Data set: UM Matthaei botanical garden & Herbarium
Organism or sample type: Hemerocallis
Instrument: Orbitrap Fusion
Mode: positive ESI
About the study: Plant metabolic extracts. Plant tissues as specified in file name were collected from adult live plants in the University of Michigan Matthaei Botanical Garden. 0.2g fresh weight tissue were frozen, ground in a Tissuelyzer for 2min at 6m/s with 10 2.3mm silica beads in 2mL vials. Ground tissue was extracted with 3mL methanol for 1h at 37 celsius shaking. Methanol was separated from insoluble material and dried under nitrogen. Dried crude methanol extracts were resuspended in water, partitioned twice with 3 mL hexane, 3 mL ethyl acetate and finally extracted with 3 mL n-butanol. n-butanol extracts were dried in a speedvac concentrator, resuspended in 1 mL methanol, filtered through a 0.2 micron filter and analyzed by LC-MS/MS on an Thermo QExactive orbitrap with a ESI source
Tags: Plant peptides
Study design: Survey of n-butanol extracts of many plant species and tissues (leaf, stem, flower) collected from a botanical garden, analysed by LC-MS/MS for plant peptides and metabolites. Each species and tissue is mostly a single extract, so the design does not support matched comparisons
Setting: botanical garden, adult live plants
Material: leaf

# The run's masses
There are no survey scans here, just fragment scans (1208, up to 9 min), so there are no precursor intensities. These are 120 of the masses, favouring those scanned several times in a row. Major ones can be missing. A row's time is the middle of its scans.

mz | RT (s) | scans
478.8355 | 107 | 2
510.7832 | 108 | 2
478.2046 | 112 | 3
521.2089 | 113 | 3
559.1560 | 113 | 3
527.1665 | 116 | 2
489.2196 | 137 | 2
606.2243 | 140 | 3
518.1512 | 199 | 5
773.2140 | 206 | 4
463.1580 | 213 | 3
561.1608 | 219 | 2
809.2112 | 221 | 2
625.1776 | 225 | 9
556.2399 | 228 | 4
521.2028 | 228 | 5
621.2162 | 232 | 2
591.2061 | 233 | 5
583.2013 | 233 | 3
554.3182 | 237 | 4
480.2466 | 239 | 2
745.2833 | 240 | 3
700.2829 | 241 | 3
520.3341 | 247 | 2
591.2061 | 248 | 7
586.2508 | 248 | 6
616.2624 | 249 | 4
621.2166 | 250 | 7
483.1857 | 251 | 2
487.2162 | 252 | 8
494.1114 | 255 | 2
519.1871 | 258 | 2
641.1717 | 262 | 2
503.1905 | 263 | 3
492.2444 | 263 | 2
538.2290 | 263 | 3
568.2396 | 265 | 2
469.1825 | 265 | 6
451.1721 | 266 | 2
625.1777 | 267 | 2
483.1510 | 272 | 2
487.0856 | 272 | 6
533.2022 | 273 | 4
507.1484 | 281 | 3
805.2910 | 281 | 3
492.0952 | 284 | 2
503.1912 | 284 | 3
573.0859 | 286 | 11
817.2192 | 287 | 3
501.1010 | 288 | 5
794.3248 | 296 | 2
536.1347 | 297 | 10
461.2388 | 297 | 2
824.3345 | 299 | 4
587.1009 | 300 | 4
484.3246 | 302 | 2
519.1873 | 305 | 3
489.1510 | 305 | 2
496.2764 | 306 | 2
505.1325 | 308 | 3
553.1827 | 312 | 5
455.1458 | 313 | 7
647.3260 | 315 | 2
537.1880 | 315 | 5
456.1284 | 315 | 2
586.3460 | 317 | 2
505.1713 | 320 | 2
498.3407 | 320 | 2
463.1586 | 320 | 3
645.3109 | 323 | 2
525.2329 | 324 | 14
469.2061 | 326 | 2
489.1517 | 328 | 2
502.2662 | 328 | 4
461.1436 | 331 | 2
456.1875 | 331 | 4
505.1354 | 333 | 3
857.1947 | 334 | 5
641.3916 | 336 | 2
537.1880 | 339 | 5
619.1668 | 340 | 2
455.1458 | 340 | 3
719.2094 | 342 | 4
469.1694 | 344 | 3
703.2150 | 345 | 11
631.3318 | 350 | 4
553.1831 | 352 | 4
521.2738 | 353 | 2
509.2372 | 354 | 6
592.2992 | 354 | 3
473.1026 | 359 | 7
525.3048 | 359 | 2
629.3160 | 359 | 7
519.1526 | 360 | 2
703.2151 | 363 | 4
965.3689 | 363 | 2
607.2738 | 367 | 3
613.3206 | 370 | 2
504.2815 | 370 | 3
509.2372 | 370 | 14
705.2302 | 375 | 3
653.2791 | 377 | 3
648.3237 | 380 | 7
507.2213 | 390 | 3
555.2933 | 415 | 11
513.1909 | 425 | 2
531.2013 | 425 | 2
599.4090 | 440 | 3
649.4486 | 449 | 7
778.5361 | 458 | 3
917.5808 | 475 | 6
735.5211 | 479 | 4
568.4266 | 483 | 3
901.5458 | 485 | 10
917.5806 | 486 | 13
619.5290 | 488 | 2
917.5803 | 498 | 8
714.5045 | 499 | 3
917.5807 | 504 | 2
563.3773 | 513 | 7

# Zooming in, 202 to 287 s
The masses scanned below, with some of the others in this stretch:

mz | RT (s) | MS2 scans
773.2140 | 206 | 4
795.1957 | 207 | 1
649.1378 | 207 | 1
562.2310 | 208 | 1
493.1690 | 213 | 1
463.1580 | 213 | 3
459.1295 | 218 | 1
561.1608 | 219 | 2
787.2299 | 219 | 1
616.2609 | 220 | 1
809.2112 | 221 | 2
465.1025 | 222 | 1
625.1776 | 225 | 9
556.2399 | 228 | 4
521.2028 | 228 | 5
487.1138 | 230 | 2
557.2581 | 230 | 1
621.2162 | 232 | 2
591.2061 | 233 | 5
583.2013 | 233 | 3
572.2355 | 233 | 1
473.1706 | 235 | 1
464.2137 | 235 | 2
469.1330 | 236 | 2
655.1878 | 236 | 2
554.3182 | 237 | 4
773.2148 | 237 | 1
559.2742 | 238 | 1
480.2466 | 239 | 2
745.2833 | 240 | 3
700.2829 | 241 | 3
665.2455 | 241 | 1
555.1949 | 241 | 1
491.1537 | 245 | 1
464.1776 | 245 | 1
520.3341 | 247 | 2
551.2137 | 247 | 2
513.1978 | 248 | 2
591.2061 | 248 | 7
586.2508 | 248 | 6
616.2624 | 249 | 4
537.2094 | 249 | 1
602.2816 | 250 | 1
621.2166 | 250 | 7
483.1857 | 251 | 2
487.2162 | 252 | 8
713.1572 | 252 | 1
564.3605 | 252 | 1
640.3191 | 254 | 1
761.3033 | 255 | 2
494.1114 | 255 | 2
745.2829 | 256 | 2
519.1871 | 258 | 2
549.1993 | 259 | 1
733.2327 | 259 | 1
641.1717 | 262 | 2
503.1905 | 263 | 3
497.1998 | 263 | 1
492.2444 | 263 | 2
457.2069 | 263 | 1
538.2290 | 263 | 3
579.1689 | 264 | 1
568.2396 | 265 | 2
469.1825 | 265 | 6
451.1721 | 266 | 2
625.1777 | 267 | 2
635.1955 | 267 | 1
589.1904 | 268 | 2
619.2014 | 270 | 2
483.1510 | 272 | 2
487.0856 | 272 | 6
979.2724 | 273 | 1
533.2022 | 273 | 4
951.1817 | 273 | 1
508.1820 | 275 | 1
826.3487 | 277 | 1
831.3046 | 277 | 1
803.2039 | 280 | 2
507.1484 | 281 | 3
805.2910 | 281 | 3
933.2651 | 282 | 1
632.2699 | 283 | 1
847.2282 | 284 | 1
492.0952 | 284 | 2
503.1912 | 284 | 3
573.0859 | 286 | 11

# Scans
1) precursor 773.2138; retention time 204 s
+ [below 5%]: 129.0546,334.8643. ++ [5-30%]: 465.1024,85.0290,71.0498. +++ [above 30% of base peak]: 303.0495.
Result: C33H41O21+; most likely C33H40O21 as [M+H]+. No structure assigned. (p = 0.99). Likely class: Flavonoids.
Peaks:
- 71.0498 C4H7O+
- 85.0290 C4H5O2+
- 303.0495 C15H11O7+
- 465.1024 C21H21O12+
Structure candidates for C33H40O21 [M+H]+, most likely first:
- CC1OC(OC2C(Oc3c(-c4ccc(O)c(O)c4)oc4cc(OC5OC(CO)C(O)C(O)C5O)cc(O)c4c3=O)OC(CO)C(O)C2O)C(O)C(O)C1O (8%)
- CC1OC(OCC2OC(Oc3c(-c4ccc(O)cc4)oc4cc(O)c(OC5OC(CO)C(O)C(O)C5O)c(O)c4c3=O)C(O)C(O)C2O)C(O)C(O)C1O (4%)
- CC1OC(OCC2OC(Oc3cc(O)c4c(=O)c(OC5OC(CO)C(O)C(O)C5O)c(-c5ccc(O)c(O)c5)oc4c3)C(O)C(O)C2O)C(O)C(O)C1O (3%)
- something else (85%)

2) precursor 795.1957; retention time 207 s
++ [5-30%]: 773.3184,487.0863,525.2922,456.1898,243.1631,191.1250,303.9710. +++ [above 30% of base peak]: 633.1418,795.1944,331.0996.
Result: Appears at about the same time as scan 1, and together they fit one molecule, C33H40O21, as [M+H]+ there and [M+Na]+ here. So this ion is probably C33H40NaO21+.
Peaks:
- 331.0996 C12H20NaO9+
- 633.1418 C27H30NaO16+ (C6H10O5 lost)
- 795.1944 C33H40NaO21+ (precursor)
Structure candidates for C33H40O21 [M+Na]+, most likely first:
- quercetin 3-rutinoside-7-galactoside, CC1OC(OCC2OC(Oc3c(-c4ccc(O)c(O)c4)oc4cc(OC5OC(CO)C(O)C(O)C5O)cc(O)c4c3=O)C(O)C(O)C2O)C(O)C(O)C1O (15%)
- CC1OC(Oc2cc(O)c3c(=O)c(OC4OC(CO)C(O)C(O)C4O)c(-c4ccc(O)c(O)c4)oc3c2)C(O)C(O)C1OC1OC(CO)C(O)C(O)C1O (6%)
- something else (79%)

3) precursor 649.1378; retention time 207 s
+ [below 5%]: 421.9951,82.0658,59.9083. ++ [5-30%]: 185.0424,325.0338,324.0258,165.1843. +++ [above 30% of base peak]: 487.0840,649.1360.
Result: Tentatively q-Gal-glu, O=c1c(OC2OC(CO)C(O)C(O)C2O)c(-c2ccc(O)c(O)c2)oc2cc(OC3OC(CO)C(O)C(O)C3O)cc(O)c12 or a related isomer (C27H30O17, [M+Na]+). (p = 0.52). Likely class: Flavonoids.
Peaks:
- 185.0424 C6H10NaO5+
- 487.0840 C21H20NaO12+ (C6H10O5 lost)
- 649.1360 C27H30NaO17+ (precursor)

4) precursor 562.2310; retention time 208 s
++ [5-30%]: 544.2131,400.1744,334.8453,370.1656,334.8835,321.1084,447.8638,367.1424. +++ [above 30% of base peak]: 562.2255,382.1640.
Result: Composition C28H36NO11+; not identified further. This scan alone may not settle the call. (p = 0.95).
Peaks:
- 370.1656 C21H24NO5+ (C7H12O6 lost)
- 382.1640 C22H24NO5+ (C6H12O6 lost)
- 400.1744 C22H26NO6+ (C6H10O5 lost)
- 562.2255 C28H36NO11+ (precursor)

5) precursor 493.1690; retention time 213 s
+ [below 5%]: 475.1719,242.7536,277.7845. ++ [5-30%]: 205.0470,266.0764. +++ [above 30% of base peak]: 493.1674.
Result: C22H30NaO11+; most likely C22H30O11 as [M+Na]+. No structure assigned. (p = 0.86).
Peaks:
- 205.0470 C9H10NaO4+
- 266.0764 C11H15NaO6+•
- 493.1674 C22H30NaO11+ (precursor)
Structure candidates for C22H30O11 [M+Na]+, most likely first:
- COc1cc(C(O)C(CO)Oc2c(OC)cc(C(O)C(O)CO)cc2OC)cc(OC)c1O (in silico) (15%)
- something else (85%)

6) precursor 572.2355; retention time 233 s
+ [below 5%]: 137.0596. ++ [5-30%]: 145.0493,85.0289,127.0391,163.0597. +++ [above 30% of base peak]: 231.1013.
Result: Level 3: related to the [M+NH4]+ ion of Gnetifolin K, COc1cc(C=Cc2cc(O)cc(OC3OC(CO)C(O)C(O)C3O)c2)ccc1OC1OC(CO)C(O)C(O)C1O, with -CO (-27.9949 Da). Formula C26H34O13, [M+NH4]+. Treat the relationship as a lead only.
Peaks:
- 85.0289 C4H5O2+
- 127.0391 C6H7O3+
- 137.0596 C8H9O2+
- 145.0493 C6H9O4+
- 163.0597 C6H11O5+
- 231.1013 C14H15O3+

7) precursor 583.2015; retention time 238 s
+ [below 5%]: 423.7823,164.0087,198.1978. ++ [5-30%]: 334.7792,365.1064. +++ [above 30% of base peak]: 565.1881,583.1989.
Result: Unassigned.

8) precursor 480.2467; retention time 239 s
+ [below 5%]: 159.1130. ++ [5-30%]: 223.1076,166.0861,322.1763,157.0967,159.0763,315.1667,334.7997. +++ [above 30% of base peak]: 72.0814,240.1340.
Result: C22H34N5O7+; most likely C22H33N5O7 as [M+H]+. No structure assigned. (p = 0.98). Likely class: Polypeptides.
Peaks:
- 72.0814 C4H10N+
- 157.0967 C7H13N2O2+
- 159.0763 C6H11N2O3+
- 159.1130 C7H15N2O2+
- 166.0861 C9H12NO2+
- 223.1076 C11H15N2O3+
- 240.1340 C11H18N3O3+
- 315.1667 C13H23N4O5+ (C9H11NO2 lost)
- 322.1763 C16H24N3O4+ (C6H10N2O3 lost)
Structure candidates for C22H33N5O7 [M+H]+, most likely first:
- CC(N)C(=O)NC(CO)C(=O)NC(C(=O)NCC(=O)NC(Cc1ccccc1)C(=O)O)C(C)C (in silico) (13%)
- something else (87%)

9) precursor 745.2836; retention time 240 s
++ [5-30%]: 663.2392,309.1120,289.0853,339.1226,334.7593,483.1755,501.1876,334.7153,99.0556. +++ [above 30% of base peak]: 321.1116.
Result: Tentatively Eleutheroside E, COc1cc(C2OCC3C(c4cc(OC)c(OC5OC(CO)C(O)C(O)C5O)c(OC)c4)OCC23)cc(OC)c1OC1OC(CO)C(O)C(O)C1O or a related isomer (C34H46O18, [M+H]+). The selected precursor is its M+2 isotope peak. (p = 0.58)

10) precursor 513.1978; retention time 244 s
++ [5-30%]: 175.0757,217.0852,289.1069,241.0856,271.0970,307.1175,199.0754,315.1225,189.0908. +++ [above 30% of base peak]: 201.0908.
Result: Composition C24H33O12+; not identified further. (p = 1.00).
Peaks:
- 175.0757 C11H11O2+
- 189.0908 C12H13O2+
- 199.0754 C13H11O2+
- 201.0908 C13H13O2+
- 217.0852 C13H13O3+
- 241.0856 C15H13O3+
- 271.0970 C16H15O4+
- 289.1069 C16H17O5+
- 307.1175 C16H19O6+
- 315.1225 C18H19O5+ (C6H14O7 lost)

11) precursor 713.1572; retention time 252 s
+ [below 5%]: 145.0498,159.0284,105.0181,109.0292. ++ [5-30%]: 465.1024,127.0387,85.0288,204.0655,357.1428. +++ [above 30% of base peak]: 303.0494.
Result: C30H33O20+; most likely C30H32O20 as [M+H]+. No structure assigned. (p = 0.97). Likely class: Flavonoids.
Peaks:
- 85.0288 C4H5O2+
- 127.0387 C6H7O3+
- 145.0498 C6H9O4+
- 159.0284 C6H7O5+
- 303.0494 C15H11O7+
- 465.1024 C21H21O12+
Structure candidates for C30H32O20 [M+H]+, most likely first:
- O=C(O)CC(=O)OCC1OC(Oc2c(-c3ccc(OC4OC(CO)C(O)C(O)C4O)c(O)c3)oc3cc(O)cc(O)c3c2=O)C(O)C(O)C1O (13%)
- O=C(O)CC(=O)OCC1OC(OCC2OC(Oc3c(-c4ccc(O)c(O)c4)oc4cc(O)cc(O)c4c3=O)C(O)C(O)C2O)C(O)C(O)C1O (in silico) (11%)
- O=C(O)CC(=O)OCC1OC(Oc2c(-c3ccc(O)c(OC4OC(CO)C(O)C(O)C4O)c3)oc3cc(O)cc(O)c3c2=O)C(O)C(O)C1O (in silico) (3%)
- something else (73%)

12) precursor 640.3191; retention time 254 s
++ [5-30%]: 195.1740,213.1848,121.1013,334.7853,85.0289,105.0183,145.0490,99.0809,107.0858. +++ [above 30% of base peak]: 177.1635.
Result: C28H50NO15+; most likely C28H46O15 as [M+NH4]+. No structure assigned. (p = 0.98). Likely class: Prenol lipids.
Peaks:
- 85.0289 C4H5O2+
- 99.0809 C6H11O+
- 105.0183 C3H5O4+
- 107.0858 C8H11+
- 121.1013 C9H13+
- 145.0490 C6H9O4+
- 177.1635 C13H21+
- 195.1740 C13H23O+
- 213.1848 C13H25O2+

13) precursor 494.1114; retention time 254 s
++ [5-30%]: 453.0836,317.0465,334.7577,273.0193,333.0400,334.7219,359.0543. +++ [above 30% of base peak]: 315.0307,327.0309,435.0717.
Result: Unassigned.

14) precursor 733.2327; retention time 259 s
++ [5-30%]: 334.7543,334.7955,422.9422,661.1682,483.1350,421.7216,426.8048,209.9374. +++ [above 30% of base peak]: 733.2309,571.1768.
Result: Ion formula probably C33H42NaO17+.

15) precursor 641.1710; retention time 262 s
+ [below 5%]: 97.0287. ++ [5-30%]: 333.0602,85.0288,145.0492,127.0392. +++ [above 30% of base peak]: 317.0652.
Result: Neutral formula C28H32O17 ([M+H]+); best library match RH-Mpap, SMILES COc1cc(O)c2c(=O)c(OC3OC(CO)C(O)C(O)C3OC3OC(CO)C(O)C(O)C3O)c(-c3ccc(O)c(O)c3)oc2c1. Regioisomers cannot be ruled out by MS2.
Peaks:
- 85.0288 C4H5O2+
- 97.0287 C5H5O2+
- 127.0392 C6H7O3+
- 317.0652 C16H13O7+

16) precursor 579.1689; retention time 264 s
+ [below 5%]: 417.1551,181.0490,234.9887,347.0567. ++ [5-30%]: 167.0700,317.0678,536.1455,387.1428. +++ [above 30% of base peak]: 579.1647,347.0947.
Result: Unknown.

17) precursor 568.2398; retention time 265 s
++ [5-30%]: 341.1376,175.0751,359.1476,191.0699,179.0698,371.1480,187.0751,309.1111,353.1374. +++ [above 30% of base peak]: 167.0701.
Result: Tentatively Scorzonoside, COc1cc(C2Oc3c(OC)cc(C=CCO)cc3C2CO)cc(OC)c1OC1OC(CO)C(O)C(O)C1O or a related isomer (C27H34O12, [M+NH4]+). (p = 0.52). Likely class: 2-arylbenzofuran flavonoids.
Peaks:
- 167.0701 C9H11O3+
- 175.0751 C11H11O2+
- 179.0698 C10H11O3+
- 187.0751 C12H11O2+
- 191.0699 C11H11O3+
- 309.1111 C19H17O4+
- 341.1376 C20H21O5+
- 359.1476 C20H23O6+
- 371.1480 C21H23O6+ (C6H15NO6 lost)
Structure candidates for C27H34O12 [M+NH4]+, most likely first:
- Scorzonoside, COc1cc(C2Oc3c(OC)cc(C=CCO)cc3C2CO)cc(OC)c1OC1OC(CO)C(O)C(O)C1O (13%)
- COc1cc(C2Oc3c(OC)cc(C=CCO)cc3C2COC2OC(CO)C(O)C(O)C2O)cc(OC)c1O (4%)
- something else (83%)

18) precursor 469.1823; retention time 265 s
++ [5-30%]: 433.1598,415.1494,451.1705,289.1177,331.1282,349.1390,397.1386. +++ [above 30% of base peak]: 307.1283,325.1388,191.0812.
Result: Ion formula probably C21H29N2O10+. (p = 0.85).
Peaks:
- 191.0812 C10H11N2O2+
- 289.1177 C15H17N2O4+ (C6H12O6 lost)
- 307.1283 C15H19N2O5+ (C6H10O5 lost)
- 325.1388 C15H21N2O6+ (C6H8O4 lost)
- 331.1282 C17H19N2O5+ (C4H10O5 lost)
- 349.1390 C17H21N2O6+ (C4H8O4 lost)
- 397.1386 C21H21N2O6+
- 415.1494 C21H23N2O7+ (3 H2O lost)
- 433.1598 C21H25N2O8+ (2 H2O lost)
- 451.1705 C21H27N2O9+ (H2O lost)

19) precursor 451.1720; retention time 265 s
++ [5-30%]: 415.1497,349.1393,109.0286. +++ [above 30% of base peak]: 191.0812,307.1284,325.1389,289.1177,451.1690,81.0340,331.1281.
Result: Formula candidates: C21H27N2O9+ 0.64; C22H31N2O4S2+ 0.09. If right, neutral C21H26N2O9, [M+H]+. Assuming C21H27N2O9+: fragments: 415.1497 C21H23N2O7+, 349.1393 C17H21N2O6+, 331.1281 C17H19N2O5+, 325.1389 C15H21N2O6+, 307.1284 C15H19N2O5+, 289.1177 C15H17N2O4+, 191.0812 C10H11N2O2+, 109.0286 C6H5O2+, 81.0340 C5H5O+. Precursor loses 2 H2O to 415.1497, C6H10O5 to 289.1177.

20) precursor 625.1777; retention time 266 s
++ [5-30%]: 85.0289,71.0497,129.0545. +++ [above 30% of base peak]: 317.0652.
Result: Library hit: isorhamnetin-3-O-rutinoside; C28H32O16; [M+H]+; COc1cc(-c2oc3cc(O)cc(O)c3c(=O)c2OC2OC(COC3OC(C)C(O)C(O)C3O)C(O)C(O)C2O)ccc1O. Alternative with the same formula: Isorhamnetin 3-O-neohesperidoside (COc1cc(-c2oc3cc(O)cc(O)c3c(=O)c2OC2OC(CO)C(O)C(O)C2OC2OC(C)C(O)C(O)C2O)ccc1O).
Peaks:
- 71.0497 C4H7O+
- 85.0289 C4H5O2+
- 129.0545 C6H9O3+
- 317.0652 C16H13O7+

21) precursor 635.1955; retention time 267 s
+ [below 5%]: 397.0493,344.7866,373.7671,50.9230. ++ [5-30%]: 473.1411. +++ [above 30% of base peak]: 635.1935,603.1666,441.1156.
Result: Ion formula probably C28H36NaO15+. (p = 0.84).
Peaks:
- 441.1156 C21H22NaO9+ (C7H14O6 lost)
- 473.1411 C22H26NaO10+ (C6H10O5 lost)
- 603.1666 C27H32NaO14+ (CH4O lost)
- 635.1935 C28H36NaO15+ (precursor)

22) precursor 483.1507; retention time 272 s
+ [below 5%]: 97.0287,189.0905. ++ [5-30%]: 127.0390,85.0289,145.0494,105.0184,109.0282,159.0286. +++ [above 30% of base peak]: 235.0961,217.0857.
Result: C22H27O12+; most likely C22H26O12 as [M+H]+. No structure assigned. (p = 0.92).
Peaks:
- 85.0289 C4H5O2+
- 97.0287 C5H5O2+
- 105.0184 C3H5O4+
- 109.0282 C6H5O2+
- 127.0390 C6H7O3+
- 145.0494 C6H9O4+
- 159.0286 C6H7O5+
- 189.0905 C12H13O2+
- 217.0857 C13H13O3+
- 235.0961 C13H15O4+

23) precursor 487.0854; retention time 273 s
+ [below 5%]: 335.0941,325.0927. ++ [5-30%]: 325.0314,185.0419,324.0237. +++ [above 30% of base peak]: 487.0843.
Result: Tentatively Hyperoside, O=c1c(OC2OC(CO)C(O)C(O)C2O)c(-c2ccc(O)c(O)c2)oc2cc(O)cc(O)c12 or a related isomer (C21H20O12, [M+Na]+). (p = 0.65). Likely class: Flavonoids.
Peaks:
- 185.0419 C6H10NaO5+
- 324.0237 C15H9NaO7+•
- 325.0314 C15H10NaO7+ (C6H10O5 lost)
- 487.0843 C21H20NaO12+ (precursor)

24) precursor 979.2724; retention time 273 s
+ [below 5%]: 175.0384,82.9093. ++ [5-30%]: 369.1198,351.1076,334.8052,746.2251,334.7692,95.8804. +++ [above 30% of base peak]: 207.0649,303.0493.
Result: Tentatively COc1cc(C=CC(=O)OCC2OC(OC3C(Oc4c(-c5ccc(O)c(O)c5)oc5cc(OC6OC(C)C(O)C(O)C6O)cc(O)c5c4=O)OC(CO)C(O)C3O)C(O)C(O)C2O)cc(OC)c1O or a related isomer (C44H50O25, [M+H]+). (p = 0.52). Likely class: Flavonoids.
Peaks:
- 175.0384 C10H7O3+
- 207.0649 C11H11O4+
- 303.0493 C15H11O7+
- 351.1076 C17H19O8+
- 369.1198 C17H21O9+

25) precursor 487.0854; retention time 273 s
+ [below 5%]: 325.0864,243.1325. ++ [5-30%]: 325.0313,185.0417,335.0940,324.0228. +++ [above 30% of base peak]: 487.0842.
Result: Tentatively Hyperoside, O=c1c(OC2OC(CO)C(O)C(O)C2O)c(-c2ccc(O)c(O)c2)oc2cc(O)cc(O)c12 or a related isomer (C21H20O12, [M+Na]+). (p = 0.63). Likely class: Flavonoids.
Peaks:
- 185.0417 C6H10NaO5+
- 324.0228 C15H9NaO7+•
- 325.0313 C15H10NaO7+ (C6H10O5 lost)
- 487.0842 C21H20NaO12+ (precursor)

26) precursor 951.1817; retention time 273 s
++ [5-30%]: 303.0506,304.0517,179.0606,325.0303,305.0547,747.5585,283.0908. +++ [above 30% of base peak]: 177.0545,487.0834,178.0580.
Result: Appears at about the same time as scan 23, and the two masses fit one molecule, C21H20O12, as [M+Na]+ there and [2M+Na]+ here. The ion is then C42H40NaO24+.
Peaks:
- 177.0545 C10H9O3+
- 303.0506 C15H11O7+

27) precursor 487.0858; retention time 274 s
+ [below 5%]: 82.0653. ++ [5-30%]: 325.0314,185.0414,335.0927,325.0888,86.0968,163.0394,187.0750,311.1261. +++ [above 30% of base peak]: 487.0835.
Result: Precursor loses C6H10O5 to 325.0314. Low-mass fragments fit 86.0968 C5H12N+, 82.0653 C5H8N+.

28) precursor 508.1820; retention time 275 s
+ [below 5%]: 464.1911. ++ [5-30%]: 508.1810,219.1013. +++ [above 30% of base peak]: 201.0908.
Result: Composition C24H30NO11+; not identified further. (p = 0.91). Likely class: Quinolines and derivatives. This scan alone may not settle the call.
Peaks:
- 201.0908 C13H13O2+
- 219.1013 C13H15O3+
- 508.1810 C24H30NO11+ (precursor)

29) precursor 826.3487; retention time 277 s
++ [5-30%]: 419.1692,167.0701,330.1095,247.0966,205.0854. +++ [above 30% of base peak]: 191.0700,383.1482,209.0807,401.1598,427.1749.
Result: C39H56NO18+; most likely C39H52O18 as [M+NH4]+. No structure assigned. (p = 0.93).
Peaks:
- 167.0701 C9H11O3+
- 191.0700 C11H11O3+
- 205.0854 C12H13O3+
- 209.0807 C11H13O4+
- 247.0966 C14H15O4+
- 330.1095 C18H18O6+•
- 383.1482 C22H23O6+
- 401.1598 C22H25O7+
- 419.1692 C22H27O8+
- 427.1749 C24H27O7+

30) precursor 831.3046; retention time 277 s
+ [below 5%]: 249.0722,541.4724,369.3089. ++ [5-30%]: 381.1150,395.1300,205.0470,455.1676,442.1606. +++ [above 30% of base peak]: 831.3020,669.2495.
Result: Comes out with scan 29, and together they fit one molecule, C39H52O18, as [M+NH4]+ there and [M+Na]+ here. So this ion is probably C39H52NaO18+.
Peaks:
- 205.0470 C9H10NaO4+
- 381.1150 C16H22NaO9+
- 455.1676 C23H28NaO8+
- 669.2495 C33H42NaO13+ (C6H10O5 lost)
- 831.3020 C39H52NaO18+ (precursor)
Structure candidates for C39H52O18 [M+Na]+, most likely first:
- COc1cc(CC2COC(c3cc(OC)c(OC(CO)C(O)c4cc(OC)c(OC5OC(CO)C(O)C(O)C5O)c(OC)c4)c(OC)c3)C2CO)cc(OC)c1O (in silico) (7%)
- COc1cc(C(O)C(CO)Oc2c(OC)cc(C3OCC(Cc4cc(OC)c(OC5OC(CO)C(O)C(O)C5O)c(OC)c4)C3CO)cc2OC)cc(OC)c1O (in silico) (4%)
- something else (89%)

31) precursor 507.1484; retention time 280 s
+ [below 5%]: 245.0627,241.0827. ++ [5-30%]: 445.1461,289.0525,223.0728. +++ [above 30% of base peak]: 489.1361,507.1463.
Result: Ion formula probably C24H27O12+. This scan alone may not settle the call.

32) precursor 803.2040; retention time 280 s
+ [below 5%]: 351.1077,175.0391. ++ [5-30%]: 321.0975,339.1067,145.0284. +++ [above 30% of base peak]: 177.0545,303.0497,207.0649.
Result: C37H39O20+; most likely C37H38O20 as [M+H]+. No structure assigned. (p = 0.96). Likely class: Flavonoids.
Peaks:
- 145.0284 C9H5O2+
- 177.0545 C10H9O3+
- 207.0649 C11H11O4+
- 303.0497 C15H11O7+
- 321.0975 C16H17O7+
- 339.1067 C16H19O8+
- 351.1077 C17H19O8+
Structure candidates for C37H38O20 [M+H]+, most likely first:
- COc1cc(C=CC(=O)OCC2OC(OC3C(Oc4c(-c5ccc(O)c(O)c5)oc5cc(O)cc(O)c5c4=O)OC(CO)C(O)C3O)C(O)C(O)C2O)ccc1O (13%)
- COc1cc(C=CC(=O)OCC2OC(Oc3c(-c4ccc(O)c(O)c4)oc4cc(O)cc(O)c4c3=O)C(OC3OC(CO)C(O)C(O)C3O)C(O)C2O)ccc1O (12%)
- something else (75%)

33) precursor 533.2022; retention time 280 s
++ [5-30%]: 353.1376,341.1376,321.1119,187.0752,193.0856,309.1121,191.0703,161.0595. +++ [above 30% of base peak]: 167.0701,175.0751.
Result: Tentatively COc1cc(C2Oc3c(OC)cc(C=CCO)cc3C2COC2OC(CO)C(O)C(O)C2O)cc(OC)c1O or a related isomer (C27H34O12, [M+H-H2O]+). (p = 0.52).
Peaks:
- 161.0595 C10H9O2+
- 167.0701 C9H11O3+
- 175.0751 C11H11O2+
- 187.0752 C12H11O2+
- 191.0703 C11H11O3+
- 193.0856 C11H13O3+
- 309.1121 C19H17O4+
- 321.1119 C20H17O4+
- 341.1376 C20H21O5+ (C7H12O6 lost)
- 353.1376 C21H21O5+ (C6H12O6 lost)

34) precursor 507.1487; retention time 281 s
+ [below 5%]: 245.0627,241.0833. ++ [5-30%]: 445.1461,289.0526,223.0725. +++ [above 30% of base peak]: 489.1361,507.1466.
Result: Ion formula probably C24H27O12+. This scan alone may not settle the call.

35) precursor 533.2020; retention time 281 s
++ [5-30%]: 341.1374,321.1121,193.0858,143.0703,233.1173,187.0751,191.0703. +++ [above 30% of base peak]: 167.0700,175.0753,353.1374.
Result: Tentatively COc1cc(C2Oc3c(OC)cc(C=CCO)cc3C2COC2OC(CO)C(O)C(O)C2O)cc(OC)c1O or a related isomer (C27H34O12, [M+H-H2O]+). (p = 0.51). Likely class: 2-arylbenzofuran flavonoids.
Peaks:
- 143.0703 C7H11O3+
- 167.0700 C9H11O3+
- 175.0753 C11H11O2+
- 187.0751 C12H11O2+
- 191.0703 C11H11O3+
- 193.0858 C11H13O3+
- 233.1173 C14H17O3+
- 321.1121 C20H17O4+
- 341.1374 C20H21O5+ (C7H12O6 lost)
- 353.1374 C21H21O5+ (C6H12O6 lost)

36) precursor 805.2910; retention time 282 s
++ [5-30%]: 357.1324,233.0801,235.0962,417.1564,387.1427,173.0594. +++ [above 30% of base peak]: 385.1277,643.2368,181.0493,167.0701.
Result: Composition C39H49O18+; not identified further. (p = 0.94). Likely class: Lignan glycosides.
Peaks:
- 167.0701 C9H11O3+
- 173.0594 C11H9O2+
- 181.0493 C9H9O4+
- 233.0801 C13H13O4+
- 235.0962 C13H15O4+
- 357.1324 C20H21O6+
- 385.1277 C21H21O7+
- 387.1427 C21H23O7+
- 417.1564 C22H25O8+
- 643.2368 C33H39O13+ (C6H10O5 lost)

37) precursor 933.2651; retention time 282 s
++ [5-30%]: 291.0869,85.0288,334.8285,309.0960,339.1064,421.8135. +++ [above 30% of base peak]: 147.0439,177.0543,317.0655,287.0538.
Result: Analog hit: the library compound | CC1OC(OC2C(Oc3c(-c4ccc(O)cc4)oc4cc(OC5OC(CO)C(O)C(OC6OC(CO)C(O)C(O)C6O)C5OC(=O)C=Cc5ccc(O)cc5)cc(O)c4c3=O)OC(CO)C(O)C2O)C(O)C(O)C1O | [M+H]+ | delta -132.0423 | -C5H8O4. Formula C43H48O23, [M+H]+. The scaffold is a hypothesis.
Peaks:
- 85.0288 C4H5O2+
- 147.0439 C9H7O2+
- 177.0543 C10H9O3+
- 287.0538 C15H11O6+
- 291.0869 C15H15O6+
- 309.0960 C15H17O7+
- 317.0655 C16H13O7+
- 339.1064 C16H19O8+

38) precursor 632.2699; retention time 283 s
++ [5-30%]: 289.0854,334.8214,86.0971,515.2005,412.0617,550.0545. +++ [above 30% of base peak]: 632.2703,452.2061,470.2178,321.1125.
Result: C32H42NO12+; most likely C32H41NO12 as [M+H]+. No structure assigned. (p = 0.86).
Peaks:
- 86.0971 C5H12N+
- 289.0854 C19H13O3+
- 321.1125 C20H17O4+
- 452.2061 C26H30NO6+ (C6H12O6 lost)
- 470.2178 C26H32NO7+ (C6H10O5 lost)
- 632.2703 C32H42NO12+ (precursor)

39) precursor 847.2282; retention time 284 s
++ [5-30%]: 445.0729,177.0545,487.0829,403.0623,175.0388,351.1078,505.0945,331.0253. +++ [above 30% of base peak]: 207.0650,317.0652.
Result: C39H43O21+; most likely C39H42O21 as [M+H]+. No structure assigned. (p = 0.91). Likely class: Flavonoids.
Peaks:
- 175.0388 C10H7O3+
- 177.0545 C10H9O3+
- 207.0650 C11H11O4+
- 317.0652 C16H13O7+
- 351.1078 C17H19O8+
Structure candidates for C39H42O21 [M+H]+, most likely first:
- COc1cc(-c2oc3cc(O)cc(O)c3c(=O)c2OC2OC(CO)C(O)C(O)C2OC2OC(COC(=O)C=Cc3cc(OC)c(O)c(OC)c3)C(O)C(O)C2O)ccc1O (in silico) (11%)
- isorhamnetin 3-(6''-(E)-sinapoylsophoroside), COc1cc(-c2oc3cc(O)cc(O)c3c(=O)c2OC2OC(COC(=O)C=Cc3cc(OC)c(O)c(OC)c3)C(O)C(O)C2OC2OC(CO)C(O)C(O)C2O)ccc1O (9%)
- something else (80%)

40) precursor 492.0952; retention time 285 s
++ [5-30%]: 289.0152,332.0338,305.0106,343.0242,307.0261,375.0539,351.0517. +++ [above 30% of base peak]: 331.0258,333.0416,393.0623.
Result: Formula candidates: C13H22N3O17+ 0.12. Precursor loses C8H13NO5 to 289.0152.

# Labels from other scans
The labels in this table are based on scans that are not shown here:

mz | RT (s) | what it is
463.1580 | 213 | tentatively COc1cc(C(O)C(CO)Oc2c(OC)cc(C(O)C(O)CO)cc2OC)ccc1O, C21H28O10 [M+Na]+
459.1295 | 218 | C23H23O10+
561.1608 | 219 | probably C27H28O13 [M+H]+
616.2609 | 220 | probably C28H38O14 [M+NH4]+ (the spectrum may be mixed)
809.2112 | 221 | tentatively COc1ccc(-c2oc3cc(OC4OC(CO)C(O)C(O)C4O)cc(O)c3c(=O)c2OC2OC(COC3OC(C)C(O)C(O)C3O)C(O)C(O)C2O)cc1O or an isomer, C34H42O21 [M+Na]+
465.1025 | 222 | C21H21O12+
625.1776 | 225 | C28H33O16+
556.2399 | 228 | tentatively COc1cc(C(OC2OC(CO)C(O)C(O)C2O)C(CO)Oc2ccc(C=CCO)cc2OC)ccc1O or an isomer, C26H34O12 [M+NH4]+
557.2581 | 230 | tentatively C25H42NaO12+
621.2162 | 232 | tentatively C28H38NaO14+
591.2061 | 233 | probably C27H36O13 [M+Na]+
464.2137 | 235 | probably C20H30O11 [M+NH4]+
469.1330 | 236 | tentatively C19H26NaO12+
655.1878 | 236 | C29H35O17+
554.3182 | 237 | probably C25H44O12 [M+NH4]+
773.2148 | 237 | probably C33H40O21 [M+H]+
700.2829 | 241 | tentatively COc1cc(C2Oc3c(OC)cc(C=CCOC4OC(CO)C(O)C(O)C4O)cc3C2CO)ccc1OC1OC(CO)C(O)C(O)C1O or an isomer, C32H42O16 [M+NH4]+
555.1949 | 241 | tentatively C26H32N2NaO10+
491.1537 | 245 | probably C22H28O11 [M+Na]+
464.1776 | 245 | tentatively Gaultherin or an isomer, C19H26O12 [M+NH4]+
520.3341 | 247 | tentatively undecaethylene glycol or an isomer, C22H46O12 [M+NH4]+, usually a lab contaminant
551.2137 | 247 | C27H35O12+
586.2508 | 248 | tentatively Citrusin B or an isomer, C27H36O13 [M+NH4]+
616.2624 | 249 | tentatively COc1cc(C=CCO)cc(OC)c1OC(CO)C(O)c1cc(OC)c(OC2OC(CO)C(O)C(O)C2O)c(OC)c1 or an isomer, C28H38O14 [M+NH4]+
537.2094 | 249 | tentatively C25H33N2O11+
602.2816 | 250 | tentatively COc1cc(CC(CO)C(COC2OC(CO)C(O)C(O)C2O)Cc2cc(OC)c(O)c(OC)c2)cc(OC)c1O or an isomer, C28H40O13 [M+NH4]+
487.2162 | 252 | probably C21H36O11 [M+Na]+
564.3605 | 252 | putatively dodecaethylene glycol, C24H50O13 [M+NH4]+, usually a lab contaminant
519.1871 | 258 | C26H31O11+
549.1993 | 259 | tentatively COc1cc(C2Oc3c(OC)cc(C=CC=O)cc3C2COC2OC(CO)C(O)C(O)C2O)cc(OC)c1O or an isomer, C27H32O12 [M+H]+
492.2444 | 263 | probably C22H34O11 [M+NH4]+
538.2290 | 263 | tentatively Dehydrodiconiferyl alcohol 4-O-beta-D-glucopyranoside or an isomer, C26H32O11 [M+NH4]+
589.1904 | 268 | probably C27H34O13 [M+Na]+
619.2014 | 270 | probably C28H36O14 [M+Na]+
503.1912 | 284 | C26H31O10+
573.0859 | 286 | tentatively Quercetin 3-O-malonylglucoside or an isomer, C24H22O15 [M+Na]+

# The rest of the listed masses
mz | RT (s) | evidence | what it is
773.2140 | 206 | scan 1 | probably C33H40O21 [M+H]+
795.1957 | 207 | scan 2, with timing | probably [M+Na]+ of the molecule that gives 773.2140 (C33H40O21)
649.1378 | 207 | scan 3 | tentatively q-Gal-glu or an isomer, C27H30O17 [M+Na]+
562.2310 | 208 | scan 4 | probably C28H36NO11+
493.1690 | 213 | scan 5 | probably C22H30O11 [M+Na]+
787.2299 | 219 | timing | probably [M+H]+ of the molecule that gives 809.2112 (C34H42O21)
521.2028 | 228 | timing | probably [M+H-H2O]+ of the molecule that gives 556.2399 (C26H34O12)
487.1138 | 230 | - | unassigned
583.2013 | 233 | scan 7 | unassigned
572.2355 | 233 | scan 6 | probably C26H34O13 [M+NH4]+
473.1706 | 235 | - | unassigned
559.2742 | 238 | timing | probably [M+Na]+ of the molecule that gives 554.3182 (C25H44O12)
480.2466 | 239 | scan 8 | probably C22H33N5O7 [M+H]+
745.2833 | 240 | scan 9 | perhaps an isotope peak of C34H47O18+
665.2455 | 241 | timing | probably [M+H-H2O]+ of the molecule that gives 700.2829 (C32H42O16)
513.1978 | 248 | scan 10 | C24H33O12+
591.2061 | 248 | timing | probably [M+Na]+ of the molecule that gives 586.2508 (tentatively Citrusin B or an isomer)
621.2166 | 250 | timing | probably [M+Na]+ of the molecule that gives 616.2624 (C28H38O14)
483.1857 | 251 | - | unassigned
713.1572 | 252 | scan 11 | probably C30H32O20 [M+H]+
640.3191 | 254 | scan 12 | probably C28H46O15 [M+NH4]+
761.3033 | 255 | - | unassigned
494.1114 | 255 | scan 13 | unassigned
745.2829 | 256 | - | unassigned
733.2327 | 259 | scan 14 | tentatively C33H42NaO17+
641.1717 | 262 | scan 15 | putatively RH-Mpap or an isomer, C28H32O17 [M+H]+
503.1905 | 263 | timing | probably [M+H-H2O]+ of the molecule that gives 538.2290 (C26H32O11)
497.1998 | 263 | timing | probably [M+Na]+ of the molecule that gives 492.2444 (C22H34O11)
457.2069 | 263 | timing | probably [M+H-H2O]+ of the molecule that gives 492.2444 (C22H34O11)
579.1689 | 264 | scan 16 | unassigned
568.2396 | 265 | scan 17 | tentatively Scorzonoside or an isomer, C27H34O12 [M+NH4]+
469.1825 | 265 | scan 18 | tentatively C21H29N2O10+
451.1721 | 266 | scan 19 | unassigned
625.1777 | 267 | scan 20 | putatively isorhamnetin-3-O-rutinoside or an isomer, C28H32O16 [M+H]+
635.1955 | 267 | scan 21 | tentatively C28H36NaO15+
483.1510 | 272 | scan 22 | probably C22H26O12 [M+H]+
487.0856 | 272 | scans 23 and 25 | tentatively Hyperoside or an isomer, C21H20O12 [M+Na]+
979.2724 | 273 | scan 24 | tentatively COc1cc(C=CC(=O)OCC2OC(OC3C(Oc4c(-c5ccc(O)c(O)c5)oc5cc(OC6OC(C)C(O)C(O)C6O)cc(O)c5c4=O)OC(CO)C(O)C3O)C(O)C(O)C2O)cc(OC)c1O or an isomer, C44H50O25 [M+H]+
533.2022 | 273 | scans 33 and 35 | tentatively COc1cc(C2Oc3c(OC)cc(C=CCO)cc3C2COC2OC(CO)C(O)C(O)C2O)cc(OC)c1O or an isomer, C27H34O12 [M+H-H2O]+
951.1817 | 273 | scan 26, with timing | probably [2M+Na]+ of the molecule that gives 487.0856 (tentatively Hyperoside or an isomer)
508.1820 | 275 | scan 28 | probably C24H30NO11+
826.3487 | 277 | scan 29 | probably C39H52O18 [M+NH4]+
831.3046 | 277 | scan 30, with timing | probably [M+Na]+ of the molecule that gives 826.3487 (C39H52O18)
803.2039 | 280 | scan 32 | probably C37H38O20 [M+H]+
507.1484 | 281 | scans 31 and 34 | tentatively C24H27O12+
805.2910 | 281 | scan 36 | C39H49O18+
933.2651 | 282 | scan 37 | probably C43H48O23 [M+H]+
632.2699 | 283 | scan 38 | probably C32H41NO12 [M+H]+
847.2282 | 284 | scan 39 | probably C39H42O21 [M+H]+
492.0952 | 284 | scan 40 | unassigned

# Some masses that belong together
- At 206 s, 2 masses probably come from one molecule, C33H40O21: 773.2140 [M+H]+ and 795.1957 [M+Na]+.
- At 221 s, 2 masses probably come from one molecule, tentatively COc1ccc(-c2oc3cc(OC4OC(CO)C(O)C(O)C4O)cc(O)c3c(=O)c2OC2OC(COC3OC(C)C(O)C(O)C3O)C(O)C(O)C2O)cc1O or an isomer (C34H42O21): 809.2112 [M+Na]+ and 787.2299 [M+H]+.
- At 228 s, 2 masses probably come from one molecule, tentatively COc1cc(C(OC2OC(CO)C(O)C(O)C2O)C(CO)Oc2ccc(C=CCO)cc2OC)ccc1O or an isomer (C26H34O12): 556.2399 [M+NH4]+ and 521.2028 [M+H-H2O]+.
- At 237 s, 2 masses probably come from one molecule, C25H44O12: 554.3182 [M+NH4]+ and 559.2742 [M+Na]+.
- At 241 s, 2 masses probably come from one molecule, tentatively COc1cc(C2Oc3c(OC)cc(C=CCOC4OC(CO)C(O)C(O)C4O)cc3C2CO)ccc1OC1OC(CO)C(O)C(O)C1O or an isomer (C32H42O16): 700.2829 [M+NH4]+ and 665.2455 [M+H-H2O]+.
- At 248 s, 2 masses probably come from one molecule, tentatively Citrusin B or an isomer (C27H36O13): 586.2508 [M+NH4]+ and 591.2061 [M+Na]+.
- At 249 s, 2 masses probably come from one molecule, tentatively COc1cc(C=CCO)cc(OC)c1OC(CO)C(O)c1cc(OC)c(OC2OC(CO)C(O)C(O)C2O)c(OC)c1 or an isomer (C28H38O14): 616.2624 [M+NH4]+ and 621.2166 [M+Na]+.
- At 263 s, 3 masses probably come from one molecule, C22H34O11: 492.2444 [M+NH4]+, 497.1998 [M+Na]+ and 457.2069 [M+H-H2O]+.
- At 263 s, 2 masses probably come from one molecule, tentatively Dehydrodiconiferyl alcohol 4-O-beta-D-glucopyranoside or an isomer (C26H32O11): 538.2290 [M+NH4]+ and 503.1905 [M+H-H2O]+.
- At 272 s, 2 masses probably come from one molecule, tentatively Hyperoside or an isomer (C21H20O12): 487.0856 [M+Na]+ and 951.1817 [2M+Na]+.
- At 277 s, 2 masses probably come from one molecule, C39H52O18: 826.3487 [M+NH4]+ and 831.3046 [M+Na]+.